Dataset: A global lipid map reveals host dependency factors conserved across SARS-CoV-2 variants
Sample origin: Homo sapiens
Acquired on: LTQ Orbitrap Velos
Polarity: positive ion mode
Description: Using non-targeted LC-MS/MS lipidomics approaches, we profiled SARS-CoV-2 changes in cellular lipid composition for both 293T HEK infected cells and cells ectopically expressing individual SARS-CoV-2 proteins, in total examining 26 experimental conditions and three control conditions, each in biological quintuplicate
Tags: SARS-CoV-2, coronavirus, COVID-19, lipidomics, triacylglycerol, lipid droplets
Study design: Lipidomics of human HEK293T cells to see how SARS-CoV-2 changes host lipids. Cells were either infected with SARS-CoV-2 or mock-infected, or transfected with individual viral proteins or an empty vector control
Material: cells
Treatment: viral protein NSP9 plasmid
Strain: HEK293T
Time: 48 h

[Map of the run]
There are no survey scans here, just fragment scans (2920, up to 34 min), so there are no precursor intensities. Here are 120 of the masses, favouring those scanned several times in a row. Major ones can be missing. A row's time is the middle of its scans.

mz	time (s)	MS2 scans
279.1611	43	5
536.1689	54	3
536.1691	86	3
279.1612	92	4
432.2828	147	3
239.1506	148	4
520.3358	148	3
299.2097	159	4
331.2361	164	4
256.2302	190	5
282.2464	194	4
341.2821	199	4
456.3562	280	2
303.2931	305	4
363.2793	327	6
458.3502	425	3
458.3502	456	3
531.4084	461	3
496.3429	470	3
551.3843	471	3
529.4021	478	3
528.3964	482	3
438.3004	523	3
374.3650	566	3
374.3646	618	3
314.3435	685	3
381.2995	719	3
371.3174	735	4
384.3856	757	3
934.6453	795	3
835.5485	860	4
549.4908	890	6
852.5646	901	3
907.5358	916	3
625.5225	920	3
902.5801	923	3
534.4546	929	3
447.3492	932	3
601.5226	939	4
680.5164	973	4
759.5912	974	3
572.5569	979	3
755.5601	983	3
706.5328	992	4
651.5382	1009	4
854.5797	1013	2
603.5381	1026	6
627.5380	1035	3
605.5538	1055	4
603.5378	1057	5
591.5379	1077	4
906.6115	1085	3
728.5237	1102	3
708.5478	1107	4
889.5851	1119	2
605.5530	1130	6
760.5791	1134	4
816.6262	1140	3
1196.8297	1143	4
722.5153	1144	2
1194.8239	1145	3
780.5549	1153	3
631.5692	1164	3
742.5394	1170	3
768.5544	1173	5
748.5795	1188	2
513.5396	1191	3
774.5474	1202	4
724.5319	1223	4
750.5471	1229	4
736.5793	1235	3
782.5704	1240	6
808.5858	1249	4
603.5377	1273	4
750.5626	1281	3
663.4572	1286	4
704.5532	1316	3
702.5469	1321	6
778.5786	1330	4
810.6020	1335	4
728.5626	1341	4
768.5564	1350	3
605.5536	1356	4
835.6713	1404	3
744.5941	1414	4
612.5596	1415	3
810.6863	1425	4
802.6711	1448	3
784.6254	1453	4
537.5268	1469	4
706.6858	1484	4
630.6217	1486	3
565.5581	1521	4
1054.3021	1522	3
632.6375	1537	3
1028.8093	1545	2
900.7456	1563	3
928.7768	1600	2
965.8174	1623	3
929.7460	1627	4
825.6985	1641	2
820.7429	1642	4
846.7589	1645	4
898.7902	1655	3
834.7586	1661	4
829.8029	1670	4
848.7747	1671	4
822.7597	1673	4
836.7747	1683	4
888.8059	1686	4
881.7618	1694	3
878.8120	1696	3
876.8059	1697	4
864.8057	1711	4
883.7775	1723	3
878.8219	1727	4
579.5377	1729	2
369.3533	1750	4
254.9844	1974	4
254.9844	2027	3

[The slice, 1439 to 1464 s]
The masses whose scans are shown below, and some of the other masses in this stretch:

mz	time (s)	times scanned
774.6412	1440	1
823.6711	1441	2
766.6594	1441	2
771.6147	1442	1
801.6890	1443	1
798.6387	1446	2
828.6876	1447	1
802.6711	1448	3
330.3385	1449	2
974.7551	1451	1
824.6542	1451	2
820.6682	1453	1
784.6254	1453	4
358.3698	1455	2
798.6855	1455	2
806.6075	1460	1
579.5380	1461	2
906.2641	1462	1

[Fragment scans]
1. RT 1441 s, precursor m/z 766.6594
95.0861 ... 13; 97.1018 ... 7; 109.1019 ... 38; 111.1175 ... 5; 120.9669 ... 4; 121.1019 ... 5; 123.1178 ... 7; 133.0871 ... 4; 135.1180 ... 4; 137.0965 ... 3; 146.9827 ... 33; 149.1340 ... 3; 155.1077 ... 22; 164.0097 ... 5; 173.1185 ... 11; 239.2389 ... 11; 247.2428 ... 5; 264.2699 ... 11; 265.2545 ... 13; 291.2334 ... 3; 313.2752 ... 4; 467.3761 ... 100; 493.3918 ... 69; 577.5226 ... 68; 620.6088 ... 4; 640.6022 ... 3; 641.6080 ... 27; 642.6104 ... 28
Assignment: Tentative composition C46H88NO7+.
Peak formulas, by exact mass: 577.5226 C37H69O4+ | 493.3918 C30H53O5+ | 467.3761 C28H51O5+ | 313.2752 C19H37O3+ | 265.2545 C18H33O+ | 264.2699 C18H34N+ | 247.2428 C18H31+ | 239.2389 C16H31O+ | 173.1185 C9H17O3+ | 155.1077 C9H15O2+ | 135.1180 C10H15+ | 123.1178 C9H15+ | 121.1019 C9H13+ | 111.1175 C8H15+ | 109.1019 C8H13+ | 97.1018 C7H13+ | 95.0861 C7H11+

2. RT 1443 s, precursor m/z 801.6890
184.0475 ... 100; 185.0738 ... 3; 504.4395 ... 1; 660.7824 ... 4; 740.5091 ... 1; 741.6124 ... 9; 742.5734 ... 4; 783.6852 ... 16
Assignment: Tentative composition C46H94N2O6P+. This scan alone may not settle the call.

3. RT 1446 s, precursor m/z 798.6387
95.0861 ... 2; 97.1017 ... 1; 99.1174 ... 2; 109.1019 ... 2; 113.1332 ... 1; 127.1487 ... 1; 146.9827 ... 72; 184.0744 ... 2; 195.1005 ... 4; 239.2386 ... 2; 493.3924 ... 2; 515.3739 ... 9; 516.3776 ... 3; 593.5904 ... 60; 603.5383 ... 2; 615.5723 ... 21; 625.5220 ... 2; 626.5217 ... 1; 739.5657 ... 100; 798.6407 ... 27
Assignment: Probably PC O-36:0, C44H90NO7P, as [M+Na]+.
Peak formulas, by exact mass: 798.6407 precursor | 739.5657 C41H81NaO7P+ loss of C3H9N | 615.5723 C39H76NaO3+ | 593.5904 C39H77O3+ | 195.1005 C9H16NaO3+ | 146.9827 C2H5NaO4P+

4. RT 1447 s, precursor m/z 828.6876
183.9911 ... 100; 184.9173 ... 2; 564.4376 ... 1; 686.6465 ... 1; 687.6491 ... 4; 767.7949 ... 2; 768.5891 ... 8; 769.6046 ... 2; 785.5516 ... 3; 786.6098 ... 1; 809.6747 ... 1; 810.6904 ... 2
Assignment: Tentative composition C48H95NO7P+. This scan alone may not settle the call.

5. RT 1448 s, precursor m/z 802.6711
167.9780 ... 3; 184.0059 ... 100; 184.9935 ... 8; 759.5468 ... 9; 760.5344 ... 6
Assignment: Composition C46H93NO7P+; not identified further. This scan alone may not settle the call.

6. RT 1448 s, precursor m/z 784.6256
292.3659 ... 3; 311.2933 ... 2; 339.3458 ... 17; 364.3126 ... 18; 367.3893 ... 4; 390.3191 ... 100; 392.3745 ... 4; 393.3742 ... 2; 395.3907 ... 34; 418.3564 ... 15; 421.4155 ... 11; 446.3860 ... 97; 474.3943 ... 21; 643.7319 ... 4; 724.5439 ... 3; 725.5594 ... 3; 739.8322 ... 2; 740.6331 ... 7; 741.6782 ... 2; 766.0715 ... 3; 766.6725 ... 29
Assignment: Tentatively the lipid PE 40:1 (C45H88NO8P, [M+H-H2O]+).

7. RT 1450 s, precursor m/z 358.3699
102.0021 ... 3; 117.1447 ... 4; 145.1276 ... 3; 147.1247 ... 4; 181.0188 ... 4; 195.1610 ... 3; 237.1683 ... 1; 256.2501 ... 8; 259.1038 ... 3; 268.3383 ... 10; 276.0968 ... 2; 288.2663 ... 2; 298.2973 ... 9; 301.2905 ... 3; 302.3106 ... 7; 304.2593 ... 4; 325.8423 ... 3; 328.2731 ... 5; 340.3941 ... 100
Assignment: Tentative composition C22H48NO2+.

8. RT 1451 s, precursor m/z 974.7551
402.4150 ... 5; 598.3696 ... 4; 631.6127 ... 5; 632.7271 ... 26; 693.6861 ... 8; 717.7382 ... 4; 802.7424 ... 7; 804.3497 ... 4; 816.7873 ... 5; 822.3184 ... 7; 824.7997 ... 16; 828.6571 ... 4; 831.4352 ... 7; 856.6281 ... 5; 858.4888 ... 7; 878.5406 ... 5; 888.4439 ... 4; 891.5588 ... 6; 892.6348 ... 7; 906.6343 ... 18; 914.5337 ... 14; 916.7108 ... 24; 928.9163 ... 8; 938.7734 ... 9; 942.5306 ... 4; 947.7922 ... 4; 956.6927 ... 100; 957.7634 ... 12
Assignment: Tentative composition C54H104NO13+. Some main peaks are unassigned, so the spectrum may be mixed.

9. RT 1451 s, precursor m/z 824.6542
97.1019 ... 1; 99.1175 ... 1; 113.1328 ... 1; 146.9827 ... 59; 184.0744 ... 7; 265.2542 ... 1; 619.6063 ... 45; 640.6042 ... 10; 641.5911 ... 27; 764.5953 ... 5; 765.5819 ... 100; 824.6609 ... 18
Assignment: Tentative composition C46H92NNaO7P+. Class: Glycerophospholipids.
Peak formulas, by exact mass: 824.6609 precursor | 765.5819 C43H83NaO7P+ loss of C3H9N | 764.5953 C43H84NNaO6P+ loss of C3H8O | 641.5911 C43H77O3+ | 619.6063 C41H79O3+ | 146.9827 C2H5NaO4P+

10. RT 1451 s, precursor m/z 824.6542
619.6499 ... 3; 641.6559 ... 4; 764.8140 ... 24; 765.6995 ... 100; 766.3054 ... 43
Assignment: Tentative composition C46H92NNaO7P+. Another ion of the same compound would help confirm this. Some main peaks are unassigned, so the spectrum may be mixed.

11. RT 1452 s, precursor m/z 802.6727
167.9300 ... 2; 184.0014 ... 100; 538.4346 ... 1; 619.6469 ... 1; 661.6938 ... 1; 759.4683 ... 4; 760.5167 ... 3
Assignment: Tentatively the lipid PC O-38:1 (C46H92NO7P, [M+H]+).
Peak formulas, by exact mass: 184.0014 C3H7NO6P+

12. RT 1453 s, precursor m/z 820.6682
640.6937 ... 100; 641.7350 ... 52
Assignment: Tentatively the lipid HexCer 41:1;O2 (C47H91NO8, [M+Na]+). Another ion of the same compound would help confirm this.

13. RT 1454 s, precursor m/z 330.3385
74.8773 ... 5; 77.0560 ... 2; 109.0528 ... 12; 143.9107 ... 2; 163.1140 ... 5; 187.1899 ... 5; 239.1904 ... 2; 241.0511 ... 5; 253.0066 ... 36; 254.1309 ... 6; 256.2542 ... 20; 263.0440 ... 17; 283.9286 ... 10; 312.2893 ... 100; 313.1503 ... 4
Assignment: Tentative composition C20H44NO2+. This scan alone may not settle the call. Some main peaks are unassigned, so the spectrum may be mixed.

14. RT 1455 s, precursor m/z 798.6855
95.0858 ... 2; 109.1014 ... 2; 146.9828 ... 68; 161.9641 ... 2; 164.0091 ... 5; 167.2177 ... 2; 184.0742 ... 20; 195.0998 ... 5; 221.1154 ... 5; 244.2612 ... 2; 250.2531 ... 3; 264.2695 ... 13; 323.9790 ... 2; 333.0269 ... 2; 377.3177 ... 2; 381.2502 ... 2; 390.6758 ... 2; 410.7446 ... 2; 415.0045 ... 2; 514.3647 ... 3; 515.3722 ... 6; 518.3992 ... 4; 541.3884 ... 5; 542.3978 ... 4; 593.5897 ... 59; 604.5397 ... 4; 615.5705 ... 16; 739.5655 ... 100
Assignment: Appears at about the same time as scan 12, and together they fit one molecule, C47H91NO8, as [M+Na]+ there and [M+H]+ here. That would make the ion C47H92NO8+.

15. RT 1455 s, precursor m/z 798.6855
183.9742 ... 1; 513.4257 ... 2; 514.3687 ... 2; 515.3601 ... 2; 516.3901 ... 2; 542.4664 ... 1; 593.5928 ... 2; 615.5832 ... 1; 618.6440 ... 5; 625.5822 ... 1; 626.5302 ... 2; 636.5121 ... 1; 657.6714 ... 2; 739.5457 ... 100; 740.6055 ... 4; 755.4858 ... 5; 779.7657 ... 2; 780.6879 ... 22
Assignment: Comes out with scan 12, and the two masses fit one molecule, C47H91NO8, as [M+Na]+ there and [M+H]+ here. The ion is then C47H92NO8+.

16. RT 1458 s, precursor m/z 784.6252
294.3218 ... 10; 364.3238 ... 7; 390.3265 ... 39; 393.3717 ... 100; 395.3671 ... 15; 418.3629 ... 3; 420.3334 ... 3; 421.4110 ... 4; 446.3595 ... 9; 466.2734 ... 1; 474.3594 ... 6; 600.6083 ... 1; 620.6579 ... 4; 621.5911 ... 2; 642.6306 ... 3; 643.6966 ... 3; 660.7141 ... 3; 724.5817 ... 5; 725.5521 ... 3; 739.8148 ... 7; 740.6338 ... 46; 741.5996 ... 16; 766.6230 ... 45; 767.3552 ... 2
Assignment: Tentative composition C45H87NO7P+.

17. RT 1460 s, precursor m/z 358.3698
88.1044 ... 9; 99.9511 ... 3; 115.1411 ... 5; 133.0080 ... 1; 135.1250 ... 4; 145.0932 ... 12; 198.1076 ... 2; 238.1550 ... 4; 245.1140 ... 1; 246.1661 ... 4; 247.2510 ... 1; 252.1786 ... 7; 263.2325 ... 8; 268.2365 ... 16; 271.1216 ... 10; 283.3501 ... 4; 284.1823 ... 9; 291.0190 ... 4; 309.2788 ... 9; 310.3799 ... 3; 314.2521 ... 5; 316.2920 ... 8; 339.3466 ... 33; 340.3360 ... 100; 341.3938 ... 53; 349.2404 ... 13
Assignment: Tentative composition C22H48NO2+.

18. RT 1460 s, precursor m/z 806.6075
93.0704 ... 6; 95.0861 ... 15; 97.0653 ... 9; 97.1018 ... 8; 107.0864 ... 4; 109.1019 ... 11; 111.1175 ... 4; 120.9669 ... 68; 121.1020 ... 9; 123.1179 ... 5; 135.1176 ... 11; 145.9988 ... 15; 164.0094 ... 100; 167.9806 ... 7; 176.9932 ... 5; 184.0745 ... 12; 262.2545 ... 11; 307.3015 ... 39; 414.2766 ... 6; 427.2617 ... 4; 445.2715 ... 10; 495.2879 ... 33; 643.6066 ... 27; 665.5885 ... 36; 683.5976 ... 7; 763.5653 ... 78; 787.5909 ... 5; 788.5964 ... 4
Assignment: Tentative composition C45H86NNaO7P+.
Peak formulas, by exact mass: 788.5964 C45H84NNaO6P+ loss of H2O | 763.5653 C43H81NaO7P+ loss of C2H5N | 683.5976 C43H80NaO4+ | 643.6066 C43H79O3+ | 495.2879 C25H45NaO6P+ | 445.2715 C21H43NaO6P+ | 427.2617 C21H41NaO5P+ | 414.2766 C20H42NNaO4P+ | 307.3015 C21H39O+ | 262.2545 C18H32N+ | 176.9932 C3H7NaO5P+ | 164.0094 C2H8NNaO4P+ | 145.9988 C2H6NNaO3P+ | 135.1176 C10H15+ | 123.1179 C9H15+ | 121.1020 C9H13+ | 109.1019 C8H13+ | 107.0864 C8H11+ | 97.1018 C7H13+ | 97.0653 C6H9O+ | 95.0861 C7H11+ | 93.0704 C7H9+

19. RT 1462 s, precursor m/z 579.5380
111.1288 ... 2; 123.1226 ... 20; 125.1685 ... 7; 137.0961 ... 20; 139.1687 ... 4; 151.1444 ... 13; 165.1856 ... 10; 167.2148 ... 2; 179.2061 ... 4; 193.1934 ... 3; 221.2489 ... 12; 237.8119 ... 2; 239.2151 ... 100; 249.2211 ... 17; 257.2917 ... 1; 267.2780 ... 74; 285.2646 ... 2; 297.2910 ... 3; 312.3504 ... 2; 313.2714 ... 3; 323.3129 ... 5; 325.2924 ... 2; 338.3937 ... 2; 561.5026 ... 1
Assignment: Composition C37H71O4+; not identified further. This scan alone may not settle the call. Some main peaks are unassigned, so the spectrum may be mixed.

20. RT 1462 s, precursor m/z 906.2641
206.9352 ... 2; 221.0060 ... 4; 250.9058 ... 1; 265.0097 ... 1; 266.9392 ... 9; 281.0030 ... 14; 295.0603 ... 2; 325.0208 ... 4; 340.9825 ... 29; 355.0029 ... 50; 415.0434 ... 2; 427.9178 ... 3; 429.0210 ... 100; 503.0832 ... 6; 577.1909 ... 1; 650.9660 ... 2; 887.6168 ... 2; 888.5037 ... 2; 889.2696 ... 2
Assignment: Reads as siloxane background ion. This scan alone may not settle the call.

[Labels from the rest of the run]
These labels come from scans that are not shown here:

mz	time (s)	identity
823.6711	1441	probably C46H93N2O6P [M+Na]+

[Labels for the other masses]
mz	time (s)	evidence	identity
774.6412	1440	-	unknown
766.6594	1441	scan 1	tentatively C46H88NO7+
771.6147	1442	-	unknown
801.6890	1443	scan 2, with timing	probably [M+H]+ of the molecule that gives 823.6711 (C46H93N2O6P)
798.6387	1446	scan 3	likely PC O-36:0, C44H90NO7P [M+Na]+
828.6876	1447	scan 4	tentatively C48H95NO7P+
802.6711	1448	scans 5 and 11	tentatively PC O-38:1, C46H92NO7P [M+H]+
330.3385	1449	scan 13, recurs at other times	tentatively C20H44NO2+ (the spectrum may be mixed) (perhaps background, or a peak's tail)
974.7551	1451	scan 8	tentatively C54H104NO13+ (the spectrum may be mixed)
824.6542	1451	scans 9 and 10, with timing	probably [M+Na]+ of the molecule that gives 802.6711 (tentatively PC O-38:1)
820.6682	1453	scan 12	tentatively HexCer 41:1;O2, C47H91NO8 [M+Na]+
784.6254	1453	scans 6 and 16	tentatively PE 40:1, C45H88NO8P [M+H-H2O]+
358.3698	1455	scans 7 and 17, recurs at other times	tentatively C22H48NO2+ (perhaps background, or a peak's tail)
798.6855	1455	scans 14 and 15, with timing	probably [M+H]+ of the molecule that gives 820.6682 (tentatively HexCer 41:1;O2)
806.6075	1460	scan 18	tentatively C45H86NNaO7P+
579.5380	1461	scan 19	probably C37H71O4+ (the spectrum may be mixed)
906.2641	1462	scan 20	probably a siloxane background ion

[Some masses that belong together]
- At 1441 s, 2 masses probably come from one molecule, C46H93N2O6P: 823.6711 [M+Na]+ and 801.6890 [M+H]+.
- At 1448 s, 2 masses probably come from one molecule, tentatively PC O-38:1 (C46H92NO7P): 802.6711 [M+H]+ and 824.6542 [M+Na]+.
- At 1453 s, 2 masses probably come from one molecule, tentatively HexCer 41:1;O2 (C47H91NO8): 820.6682 [M+Na]+ and 798.6855 [M+H]+.